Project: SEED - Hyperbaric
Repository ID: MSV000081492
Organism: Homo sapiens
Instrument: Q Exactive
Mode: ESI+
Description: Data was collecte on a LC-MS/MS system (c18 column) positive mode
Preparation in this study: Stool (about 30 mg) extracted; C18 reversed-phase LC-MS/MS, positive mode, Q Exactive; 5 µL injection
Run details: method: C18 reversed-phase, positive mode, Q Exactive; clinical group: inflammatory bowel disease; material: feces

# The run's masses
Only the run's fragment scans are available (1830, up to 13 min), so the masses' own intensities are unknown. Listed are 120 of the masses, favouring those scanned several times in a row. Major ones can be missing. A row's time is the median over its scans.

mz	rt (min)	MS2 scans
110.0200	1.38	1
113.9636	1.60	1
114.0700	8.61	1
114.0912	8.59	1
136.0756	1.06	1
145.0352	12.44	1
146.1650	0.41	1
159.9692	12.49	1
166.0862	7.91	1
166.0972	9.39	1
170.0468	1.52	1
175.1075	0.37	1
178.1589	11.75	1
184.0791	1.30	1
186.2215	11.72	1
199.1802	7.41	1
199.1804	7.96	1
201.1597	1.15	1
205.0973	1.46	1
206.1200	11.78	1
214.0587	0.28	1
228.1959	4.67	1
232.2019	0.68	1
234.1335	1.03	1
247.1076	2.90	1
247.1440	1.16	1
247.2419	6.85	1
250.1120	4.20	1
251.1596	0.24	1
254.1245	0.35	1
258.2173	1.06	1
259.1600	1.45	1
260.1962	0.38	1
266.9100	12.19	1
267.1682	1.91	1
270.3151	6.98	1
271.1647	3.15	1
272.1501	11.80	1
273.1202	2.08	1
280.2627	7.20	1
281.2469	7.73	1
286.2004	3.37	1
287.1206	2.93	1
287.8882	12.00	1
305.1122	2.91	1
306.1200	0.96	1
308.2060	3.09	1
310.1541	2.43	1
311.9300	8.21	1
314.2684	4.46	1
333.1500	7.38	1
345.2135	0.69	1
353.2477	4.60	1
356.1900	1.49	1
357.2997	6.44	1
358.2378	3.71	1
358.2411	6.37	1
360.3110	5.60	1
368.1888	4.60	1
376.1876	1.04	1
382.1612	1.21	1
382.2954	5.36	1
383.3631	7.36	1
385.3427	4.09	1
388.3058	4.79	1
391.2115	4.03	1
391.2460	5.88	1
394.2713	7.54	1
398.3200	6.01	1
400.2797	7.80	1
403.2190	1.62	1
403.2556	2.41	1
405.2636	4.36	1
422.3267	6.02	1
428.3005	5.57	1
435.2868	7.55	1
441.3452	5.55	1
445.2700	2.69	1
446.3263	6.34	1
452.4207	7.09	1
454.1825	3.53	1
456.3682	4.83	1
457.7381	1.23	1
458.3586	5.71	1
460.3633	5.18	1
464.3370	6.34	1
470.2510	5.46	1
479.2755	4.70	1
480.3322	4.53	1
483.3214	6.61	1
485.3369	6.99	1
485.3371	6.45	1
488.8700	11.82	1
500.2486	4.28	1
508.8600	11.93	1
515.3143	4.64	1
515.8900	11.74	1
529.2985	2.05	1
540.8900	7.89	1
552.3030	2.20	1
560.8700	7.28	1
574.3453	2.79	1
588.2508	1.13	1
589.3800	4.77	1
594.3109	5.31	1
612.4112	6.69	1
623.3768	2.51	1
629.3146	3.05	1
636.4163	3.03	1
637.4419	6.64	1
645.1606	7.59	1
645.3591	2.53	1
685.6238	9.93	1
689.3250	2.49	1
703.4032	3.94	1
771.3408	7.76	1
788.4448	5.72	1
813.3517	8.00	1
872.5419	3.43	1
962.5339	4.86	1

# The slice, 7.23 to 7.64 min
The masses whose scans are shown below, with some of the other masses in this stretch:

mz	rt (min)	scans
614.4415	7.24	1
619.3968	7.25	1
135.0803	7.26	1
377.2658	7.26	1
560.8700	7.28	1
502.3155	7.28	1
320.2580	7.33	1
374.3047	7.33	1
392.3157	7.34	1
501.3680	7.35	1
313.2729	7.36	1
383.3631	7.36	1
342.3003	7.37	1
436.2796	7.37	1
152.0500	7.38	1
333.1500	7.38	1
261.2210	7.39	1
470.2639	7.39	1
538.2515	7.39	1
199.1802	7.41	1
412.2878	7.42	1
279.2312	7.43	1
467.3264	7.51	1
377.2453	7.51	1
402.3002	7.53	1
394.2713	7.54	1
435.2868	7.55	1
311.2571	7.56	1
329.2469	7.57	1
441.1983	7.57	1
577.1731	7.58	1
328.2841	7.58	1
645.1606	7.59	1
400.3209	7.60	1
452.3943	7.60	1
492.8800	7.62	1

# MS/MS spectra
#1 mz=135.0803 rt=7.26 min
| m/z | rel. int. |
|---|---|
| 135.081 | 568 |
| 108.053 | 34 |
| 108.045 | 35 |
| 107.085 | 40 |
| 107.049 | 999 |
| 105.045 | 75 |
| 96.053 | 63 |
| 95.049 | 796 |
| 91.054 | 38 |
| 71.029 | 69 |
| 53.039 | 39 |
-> Composition C9H11O+; not identified further. Class: Phenol ethers.
Peak assignments: 135.081 C9H11O+ (precursor); 107.049 C7H7O+ loss of C2H4; 95.049 C6H7O+ loss of C3H4

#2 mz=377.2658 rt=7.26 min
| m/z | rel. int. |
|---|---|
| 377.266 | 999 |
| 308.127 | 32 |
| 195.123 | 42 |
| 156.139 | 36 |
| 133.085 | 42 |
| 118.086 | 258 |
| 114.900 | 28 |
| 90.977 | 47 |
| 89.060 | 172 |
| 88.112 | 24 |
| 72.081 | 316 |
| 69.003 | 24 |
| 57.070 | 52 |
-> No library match. Formula candidates: C18H37N2O6+ 0.10. Small ions: 118.086 C5H12NO2+, 89.060 C4H9O2+, 88.112 C5H14N+, 72.081 C4H10N+, 57.070 C4H9+. Often a marker: 89.060 (polyethylene glycol unit); isomers are possible.

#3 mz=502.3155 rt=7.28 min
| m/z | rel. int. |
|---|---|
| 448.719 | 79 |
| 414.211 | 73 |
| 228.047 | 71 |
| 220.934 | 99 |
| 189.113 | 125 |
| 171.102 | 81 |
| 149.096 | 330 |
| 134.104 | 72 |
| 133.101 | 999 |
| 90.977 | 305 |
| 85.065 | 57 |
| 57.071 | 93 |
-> [M+NH4]+ of C29H40O6, probably CCCc1ccc(C2OC(C(O)CO)C3OC(c4ccc(CCC)cc4)OC(CCC)C3O2)cc1.
Peak assignments: 189.113 C9H17O4+; 171.102 C9H15O3+; 149.096 C10H13O+; 133.101 C10H13+; 85.065 C5H9O+; 57.071 C4H9+
Chance of each structure for C29H40O6 [M+NH4]+: CCCc1ccc(C2OC(C(O)CO)C3OC(c4ccc(CCC)cc4)OC(CCC)C3O2)cc1 0.78; other 0.22

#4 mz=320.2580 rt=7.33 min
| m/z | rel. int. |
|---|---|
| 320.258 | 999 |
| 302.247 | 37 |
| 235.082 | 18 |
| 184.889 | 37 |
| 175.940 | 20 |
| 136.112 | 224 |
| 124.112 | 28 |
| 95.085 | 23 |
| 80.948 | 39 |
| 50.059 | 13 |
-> Composition C20H34NO2+; not identified further.
Peak assignments: 320.258 C20H34NO2+ (precursor); 302.247 C20H32NO+ loss of H2O; 136.112 C9H14N+; 124.112 C8H14N+; 95.085 C7H11+

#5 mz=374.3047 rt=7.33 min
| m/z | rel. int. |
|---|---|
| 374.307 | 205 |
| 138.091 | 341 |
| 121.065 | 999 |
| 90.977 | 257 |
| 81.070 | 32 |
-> Likely formula C24H39NO2 ([M+H]+, ion C24H40NO2+). Class: Phenols.
Peak assignments: 374.307 C24H40NO2+ (precursor); 138.091 C8H12NO+; 121.065 C8H9O+

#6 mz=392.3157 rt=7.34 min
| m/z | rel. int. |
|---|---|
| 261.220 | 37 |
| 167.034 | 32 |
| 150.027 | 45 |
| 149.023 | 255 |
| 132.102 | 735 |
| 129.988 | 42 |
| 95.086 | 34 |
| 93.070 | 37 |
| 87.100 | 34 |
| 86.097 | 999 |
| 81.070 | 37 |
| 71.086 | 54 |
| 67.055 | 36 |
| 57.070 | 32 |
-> Likely formula C24H41NO3 ([M+H]+, ion C24H42NO3+). Class: Carboxylic acids and derivatives.
Peak assignments: 149.023 C8H5O3+; 132.102 C6H14NO2+; 86.097 C5H12N+; 71.086 C5H11+

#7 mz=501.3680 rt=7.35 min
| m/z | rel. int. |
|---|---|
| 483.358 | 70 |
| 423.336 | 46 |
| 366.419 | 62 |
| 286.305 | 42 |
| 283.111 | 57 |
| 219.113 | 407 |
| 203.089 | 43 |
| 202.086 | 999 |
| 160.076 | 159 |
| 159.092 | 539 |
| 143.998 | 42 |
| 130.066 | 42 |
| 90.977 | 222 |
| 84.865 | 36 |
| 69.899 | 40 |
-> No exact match. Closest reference: 3-hydroxyoctadecanoyl tryptophan, CCCCCCCCCCCCCCCC(O)CC(=O)NC(Cc1c[nH]c2ccccc12)C(=O)O ([M+H]+ 487.3530), shifted by +14.0157 (+CH2). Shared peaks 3, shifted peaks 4. Likely C30H48N2O4, observed as [M+H]+. Suggests one more CH2 (methylated form or homolog). The link is tentative.
Peak assignments: 483.358 C30H47N2O3+ loss of H2O; 423.336 C28H43N2O+ loss of C2H6O3; 219.113 C12H15N2O2+; 202.086 C12H12NO2+; 160.076 C10H10NO+; 159.092 C10H11N2+; 130.066 C9H8N+

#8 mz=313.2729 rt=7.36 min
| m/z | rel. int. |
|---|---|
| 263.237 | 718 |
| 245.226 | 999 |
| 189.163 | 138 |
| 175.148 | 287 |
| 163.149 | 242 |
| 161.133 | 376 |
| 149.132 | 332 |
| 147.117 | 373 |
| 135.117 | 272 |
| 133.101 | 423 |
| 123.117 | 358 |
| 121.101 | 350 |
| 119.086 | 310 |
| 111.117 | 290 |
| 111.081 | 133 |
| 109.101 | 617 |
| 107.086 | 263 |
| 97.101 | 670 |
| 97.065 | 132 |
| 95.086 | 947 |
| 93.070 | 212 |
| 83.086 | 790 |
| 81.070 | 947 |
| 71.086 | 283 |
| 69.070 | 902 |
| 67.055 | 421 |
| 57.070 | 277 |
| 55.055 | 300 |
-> Tentatively the lipid FA 18:1;O methyl ester (C19H36O3, [M+H]+).
Peak assignments: 263.237 C18H31O+; 245.226 C18H29+; 163.149 C12H19+; 161.133 C12H17+; 149.132 C11H17+; 147.117 C11H15+; 135.117 C10H15+; 133.101 C10H13+; 123.117 C9H15+; 121.101 C9H13+; 119.086 C9H11+; 111.117 C8H15+; 111.081 C7H11O+; 109.101 C8H13+; 107.086 C8H11+; 97.101 C7H13+; 97.065 C6H9O+; 95.086 C7H11+; 93.070 C7H9+; 83.086 C6H11+; 81.070 C6H9+; 71.086 C5H11+; 69.070 C5H9+; 67.055 C5H7+; 57.070 C4H9+; 55.055 C4H7+

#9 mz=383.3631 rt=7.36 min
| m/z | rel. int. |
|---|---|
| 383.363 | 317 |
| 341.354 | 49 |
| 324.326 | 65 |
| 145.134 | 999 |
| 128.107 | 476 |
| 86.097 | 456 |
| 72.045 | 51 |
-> Likely formula C23H46N2O2 ([M+H]+, ion C23H47N2O2+).
Peak assignments: 383.363 C23H47N2O2+ (precursor); 341.354 C21H45N2O+ loss of C2H2O; 324.326 C21H42NO+ loss of C2H5NO; 145.134 C7H17N2O+; 128.107 C7H14NO+; 86.097 C5H12N+; 72.045 C3H6NO+
Chance of each structure for C23H46N2O2 [M+H]+: CCCCCCCCCCCCCCCC(=O)NCCCCCNC(C)=O (in silico) 0.19; other 0.81

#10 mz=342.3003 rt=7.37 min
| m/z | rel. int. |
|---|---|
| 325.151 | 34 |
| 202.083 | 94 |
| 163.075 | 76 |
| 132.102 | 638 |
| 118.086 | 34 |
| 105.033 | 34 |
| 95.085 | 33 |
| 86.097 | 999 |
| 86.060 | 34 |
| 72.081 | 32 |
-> Putatively Leu-C14:0 (C20H39NO3, [M+H]+): CCCCCCCCCCCCCC(=O)NC(CC(C)C)C(=O)O The spectrum does not place double bonds or branches.
Peak assignments: 132.102 C6H14NO2+; 95.085 C7H11+; 86.097 C5H12N+; 86.060 C4H8NO+

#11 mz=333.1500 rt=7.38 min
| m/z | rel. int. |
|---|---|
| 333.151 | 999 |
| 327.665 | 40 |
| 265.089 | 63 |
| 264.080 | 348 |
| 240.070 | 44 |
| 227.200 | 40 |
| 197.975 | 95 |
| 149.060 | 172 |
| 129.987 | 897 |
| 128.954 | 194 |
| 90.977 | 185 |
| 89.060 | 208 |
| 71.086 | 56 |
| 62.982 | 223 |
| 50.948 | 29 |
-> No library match. Formula: undetermined. Small ions: 89.060 C4H9O2+, 71.086 C5H11+. Often a marker: 89.060 (polyethylene glycol unit); isomers are possible.

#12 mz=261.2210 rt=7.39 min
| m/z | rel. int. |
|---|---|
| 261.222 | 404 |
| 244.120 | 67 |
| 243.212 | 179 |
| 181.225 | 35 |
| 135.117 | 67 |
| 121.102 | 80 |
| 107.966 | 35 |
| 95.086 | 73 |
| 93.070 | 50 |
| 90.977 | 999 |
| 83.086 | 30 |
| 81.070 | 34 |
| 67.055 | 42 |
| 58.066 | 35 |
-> Composition C18H29O+; not identified further. Some main peaks are unassigned, so the spectrum may be mixed.

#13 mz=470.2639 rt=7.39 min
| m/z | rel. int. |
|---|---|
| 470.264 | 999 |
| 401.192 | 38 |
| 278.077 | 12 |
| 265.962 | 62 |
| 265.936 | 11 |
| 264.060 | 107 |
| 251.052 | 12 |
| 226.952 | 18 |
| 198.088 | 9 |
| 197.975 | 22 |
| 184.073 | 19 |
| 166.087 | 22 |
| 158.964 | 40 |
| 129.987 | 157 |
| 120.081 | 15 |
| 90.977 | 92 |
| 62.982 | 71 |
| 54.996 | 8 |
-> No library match. Formula: undetermined. Small ions: 166.087 C9H12NO2+, 120.081 C8H10N+.

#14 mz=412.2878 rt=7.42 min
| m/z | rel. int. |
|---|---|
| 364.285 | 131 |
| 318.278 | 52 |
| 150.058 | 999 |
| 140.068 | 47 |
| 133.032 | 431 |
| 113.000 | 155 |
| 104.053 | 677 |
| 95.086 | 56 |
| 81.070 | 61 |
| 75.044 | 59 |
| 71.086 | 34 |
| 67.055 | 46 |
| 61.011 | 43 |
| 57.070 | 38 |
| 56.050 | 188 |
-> Likely formula C23H41NO3S ([M+H]+, ion C23H42NO3S+). Class: Carboxylic acids and derivatives.
Peak assignments: 364.285 C22H38NO3+ loss of CH4S; 318.278 C21H36NO+ loss of C2H6O2S; 150.058 C5H12NO2S+; 133.032 C5H9O2S+; 104.053 C4H10NS+; 95.086 C7H11+; 81.070 C6H9+; 75.044 C3H7O2+; 67.055 C5H7+; 61.011 C2H5S+; 56.050 C3H6N+

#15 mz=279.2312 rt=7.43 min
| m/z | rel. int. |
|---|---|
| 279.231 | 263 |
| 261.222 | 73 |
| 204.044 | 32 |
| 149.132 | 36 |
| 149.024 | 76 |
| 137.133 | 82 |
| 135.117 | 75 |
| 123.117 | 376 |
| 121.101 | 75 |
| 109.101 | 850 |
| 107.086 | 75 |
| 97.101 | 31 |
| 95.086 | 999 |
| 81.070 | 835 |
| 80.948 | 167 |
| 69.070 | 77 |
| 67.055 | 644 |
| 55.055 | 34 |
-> Composition C18H31O2+; not identified further. Class: Fatty Acyls.
Peak assignments: 279.231 C18H31O2+ (precursor); 261.222 C18H29O+ loss of H2O; 137.133 C10H17+; 135.117 C10H15+; 123.117 C9H15+; 121.101 C9H13+; 109.101 C8H13+; 107.086 C8H11+; 95.086 C7H11+; 81.070 C6H9+; 69.070 C5H9+; 67.055 C5H7+

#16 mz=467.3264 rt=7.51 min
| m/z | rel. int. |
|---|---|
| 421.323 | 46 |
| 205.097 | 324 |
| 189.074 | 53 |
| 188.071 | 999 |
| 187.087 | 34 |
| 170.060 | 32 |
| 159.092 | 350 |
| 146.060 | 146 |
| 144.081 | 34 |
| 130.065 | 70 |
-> Tentatively the lipid FA 18:2 amide of tryptophan (C29H42N2O3, [M+H]+).
Peak assignments: 421.323 C28H41N2O+ loss of CH2O2; 205.097 C11H13N2O2+; 188.071 C11H10NO2+; 159.092 C10H11N2+; 146.060 C9H8NO+; 130.065 C9H8N+

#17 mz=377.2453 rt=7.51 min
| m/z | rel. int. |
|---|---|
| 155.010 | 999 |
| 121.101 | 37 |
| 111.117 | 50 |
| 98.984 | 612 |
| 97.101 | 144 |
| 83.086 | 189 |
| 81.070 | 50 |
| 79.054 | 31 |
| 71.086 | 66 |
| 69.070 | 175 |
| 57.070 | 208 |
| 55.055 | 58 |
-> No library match. Formula candidates: C19H38O5P+ 0.46. Small ions: 111.117 C8H15+, 97.101 C7H13+, 83.086 C6H11+, 81.070 C6H9+, 71.086 C5H11+, 69.070 C5H9+, 57.070 C4H9+, 55.055 C4H7+.

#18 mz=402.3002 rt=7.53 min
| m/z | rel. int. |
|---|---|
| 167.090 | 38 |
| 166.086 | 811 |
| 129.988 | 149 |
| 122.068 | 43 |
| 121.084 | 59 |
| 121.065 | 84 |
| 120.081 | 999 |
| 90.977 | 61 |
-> [M+H]+ of FA 16:1 amide of phenylalanine, C25H39NO3; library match, given at the level the spectrum supports. (N-acyl amide).
Peak assignments: 166.086 C9H12NO2+; 120.081 C8H10N+

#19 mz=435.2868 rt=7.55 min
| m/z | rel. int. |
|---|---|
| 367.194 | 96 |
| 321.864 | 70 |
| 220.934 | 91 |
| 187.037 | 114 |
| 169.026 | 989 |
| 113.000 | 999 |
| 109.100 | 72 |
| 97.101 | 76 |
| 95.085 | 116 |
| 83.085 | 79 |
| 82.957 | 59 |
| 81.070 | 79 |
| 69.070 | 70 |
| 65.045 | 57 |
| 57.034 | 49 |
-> Likely formula C22H43O6P ([M+H]+, ion C22H44O6P+).
Peak assignments: 187.037 C4H12O6P+; 169.026 C4H10O5P+; 113.000 CH6O4P+; 109.100 C8H13+; 97.101 C7H13+; 95.085 C7H11+; 83.085 C6H11+; 81.070 C6H9+; 69.070 C5H9+; 57.034 C3H5O+
Chance of each structure for C22H43O6P [M+H]+: CCCCCCCCC=CCCCCCCC=COCC(O)COP(=O)(O)OC (in silico) 0.15; other 0.85

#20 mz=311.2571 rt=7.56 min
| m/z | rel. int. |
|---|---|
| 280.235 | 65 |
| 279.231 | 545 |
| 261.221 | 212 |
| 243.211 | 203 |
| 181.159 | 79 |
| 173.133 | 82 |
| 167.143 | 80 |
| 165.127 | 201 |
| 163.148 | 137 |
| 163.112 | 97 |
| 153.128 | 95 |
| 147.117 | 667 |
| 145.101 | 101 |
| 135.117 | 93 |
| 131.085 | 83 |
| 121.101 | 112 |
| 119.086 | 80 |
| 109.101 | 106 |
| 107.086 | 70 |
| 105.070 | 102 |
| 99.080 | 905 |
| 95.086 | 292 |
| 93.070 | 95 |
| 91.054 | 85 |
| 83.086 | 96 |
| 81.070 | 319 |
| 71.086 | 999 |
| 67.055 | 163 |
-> Tentatively the lipid FA 18:2;O methyl ester (C19H34O3, [M+H]+).
Peak assignments: 279.231 C18H31O2+ loss of CH4O; 261.221 C18H29O+; 243.211 C18H27+; 181.159 C12H21O+; 167.143 C11H19O+; 165.127 C11H17O+; 163.148 C12H19+; 163.112 C11H15O+; 153.128 C10H17O+; 147.117 C11H15+; 145.101 C11H13+; 135.117 C10H15+; 131.085 C10H11+; 121.101 C9H13+; 119.086 C9H11+; 109.101 C8H13+; 107.086 C8H11+; 105.070 C8H9+; 99.080 C6H11O+; 95.086 C7H11+; 93.070 C7H9+; 91.054 C7H7+; 83.086 C6H11+; 81.070 C6H9+; 71.086 C5H11+; 67.055 C5H7+

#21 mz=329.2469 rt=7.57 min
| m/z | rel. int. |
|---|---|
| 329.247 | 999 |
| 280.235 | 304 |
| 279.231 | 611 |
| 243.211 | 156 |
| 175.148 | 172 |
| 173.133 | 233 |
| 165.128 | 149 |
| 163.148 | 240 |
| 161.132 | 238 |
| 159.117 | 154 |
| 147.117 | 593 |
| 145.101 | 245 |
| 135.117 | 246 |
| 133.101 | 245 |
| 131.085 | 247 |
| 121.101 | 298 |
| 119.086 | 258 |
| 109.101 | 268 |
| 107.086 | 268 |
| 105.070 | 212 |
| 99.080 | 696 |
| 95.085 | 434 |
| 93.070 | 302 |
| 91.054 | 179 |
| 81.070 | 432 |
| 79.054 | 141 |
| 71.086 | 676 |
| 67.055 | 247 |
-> Composition C22H33O2+; not identified further.
Peak assignments: 329.247 C22H33O2+ (precursor); 279.231 C18H31O2+ loss of C4H2; 243.211 C18H27+ loss of C4H6O2; 175.148 C13H19+; 173.133 C13H17+; 165.128 C11H17O+; 163.148 C12H19+; 161.132 C12H17+; 159.117 C12H15+; 147.117 C11H15+; 145.101 C11H13+; 135.117 C10H15+; 133.101 C10H13+; 131.085 C10H11+; 121.101 C9H13+; 119.086 C9H11+; 109.101 C8H13+; 107.086 C8H11+; 105.070 C8H9+; 99.080 C6H11O+; 95.085 C7H11+; 93.070 C7H9+; 91.054 C7H7+; 81.070 C6H9+; 79.054 C6H7+; 71.086 C5H11+; 67.055 C5H7+

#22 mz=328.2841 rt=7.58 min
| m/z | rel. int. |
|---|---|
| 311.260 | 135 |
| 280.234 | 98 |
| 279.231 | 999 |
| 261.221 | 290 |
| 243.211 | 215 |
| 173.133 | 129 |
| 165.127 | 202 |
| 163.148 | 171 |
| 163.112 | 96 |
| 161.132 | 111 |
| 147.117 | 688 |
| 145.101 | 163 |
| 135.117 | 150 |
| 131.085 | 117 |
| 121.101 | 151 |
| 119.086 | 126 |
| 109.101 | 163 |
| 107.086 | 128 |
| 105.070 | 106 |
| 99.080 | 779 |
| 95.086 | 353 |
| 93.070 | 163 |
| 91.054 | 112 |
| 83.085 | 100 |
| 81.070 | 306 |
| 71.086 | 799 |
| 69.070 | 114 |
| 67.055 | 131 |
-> Comes out with scan 20, and together they fit one molecule, C19H34O3, as [M+H]+ there and [M+NH4]+ here. That would make the ion C19H38NO3+.
Peak assignments: 279.231 C18H31O2+; 261.221 C18H29O+; 243.211 C18H27+; 173.133 C13H17+; 165.127 C11H17O+; 163.148 C12H19+; 163.112 C11H15O+; 161.132 C12H17+; 147.117 C11H15+; 145.101 C11H13+; 135.117 C10H15+; 131.085 C10H11+; 121.101 C9H13+; 119.086 C9H11+; 109.101 C8H13+; 107.086 C8H11+; 105.070 C8H9+; 99.080 C6H11O+; 95.086 C7H11+; 93.070 C7H9+; 91.054 C7H7+; 83.085 C6H11+; 81.070 C6H9+; 71.086 C5H11+; 69.070 C5H9+; 67.055 C5H7+

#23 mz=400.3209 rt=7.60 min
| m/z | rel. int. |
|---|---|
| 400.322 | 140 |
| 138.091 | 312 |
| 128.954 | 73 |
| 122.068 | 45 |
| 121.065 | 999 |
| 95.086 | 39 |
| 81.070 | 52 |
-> FA 18:2 amide of tyramine, C26H41NO2, [M+H]+ (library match). Ambiguous: *NCc1cccc(OC)c1 with * = one 18:2 acyl chain fits too. Belongs to N-acyl amide.
Peak assignments: 400.322 C26H42NO2+ (precursor); 138.091 C8H12NO+; 121.065 C8H9O+; 95.086 C7H11+; 81.070 C6H9+

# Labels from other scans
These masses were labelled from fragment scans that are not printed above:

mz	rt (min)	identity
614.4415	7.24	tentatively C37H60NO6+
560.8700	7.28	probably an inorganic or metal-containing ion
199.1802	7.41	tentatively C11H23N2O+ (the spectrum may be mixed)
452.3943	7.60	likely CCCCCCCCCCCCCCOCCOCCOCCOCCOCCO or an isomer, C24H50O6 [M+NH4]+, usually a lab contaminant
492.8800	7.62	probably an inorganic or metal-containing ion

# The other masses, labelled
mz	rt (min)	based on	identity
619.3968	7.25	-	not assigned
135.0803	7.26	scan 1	C9H11O+
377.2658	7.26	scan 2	not assigned
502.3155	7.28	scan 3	likely CCCc1ccc(C2OC(C(O)CO)C3OC(c4ccc(CCC)cc4)OC(CCC)C3O2)cc1, C29H40O6 [M+NH4]+
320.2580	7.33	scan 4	C20H34NO2+
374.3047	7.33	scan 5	probably C24H39NO2 [M+H]+
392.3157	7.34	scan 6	probably C24H41NO3 [M+H]+
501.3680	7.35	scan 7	probably C30H48N2O4 [M+H]+
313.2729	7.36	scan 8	tentatively FA 18:1;O methyl ester, C19H36O3 [M+H]+
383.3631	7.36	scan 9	probably C23H46N2O2 [M+H]+
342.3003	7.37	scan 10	putatively Leu-C14:0 or an isomer, C20H39NO3 [M+H]+
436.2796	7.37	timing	probably [M+2Na-H]+ of the molecule that gives 392.3157 (C24H41NO3)
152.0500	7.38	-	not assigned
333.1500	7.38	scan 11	not assigned
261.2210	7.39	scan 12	probably C18H29O+ (the spectrum may be mixed)
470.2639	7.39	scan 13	not assigned
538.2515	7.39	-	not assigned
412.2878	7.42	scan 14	probably C23H41NO3S [M+H]+
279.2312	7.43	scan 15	C18H31O2+
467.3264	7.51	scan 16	tentatively FA 18:2 amide of tryptophan, C29H42N2O3 [M+H]+
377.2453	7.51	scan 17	not assigned
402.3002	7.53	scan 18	putatively FA 16:1 amide of phenylalanine, C25H39NO3 [M+H]+
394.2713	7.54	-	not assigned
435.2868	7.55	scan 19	probably C22H43O6P [M+H]+
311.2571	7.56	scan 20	tentatively FA 18:2;O methyl ester, C19H34O3 [M+H]+
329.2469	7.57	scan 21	C22H33O2+
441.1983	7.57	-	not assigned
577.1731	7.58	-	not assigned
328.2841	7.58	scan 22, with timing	probably [M+NH4]+ of the molecule that gives 311.2571 (tentatively FA 18:2;O methyl ester)
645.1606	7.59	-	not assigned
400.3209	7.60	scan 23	putatively FA 18:2 amide of tyramine or an isomer, C26H41NO2 [M+H]+

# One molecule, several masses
- At 7.34 min, 2 masses probably come from one molecule, C24H41NO3: 392.3157 [M+H]+ and 436.2796 [M+2Na-H]+.
- At 7.56 min, 2 masses probably come from one molecule, tentatively FA 18:2;O methyl ester (C19H34O3): 311.2571 [M+H]+ and 328.2841 [M+NH4]+.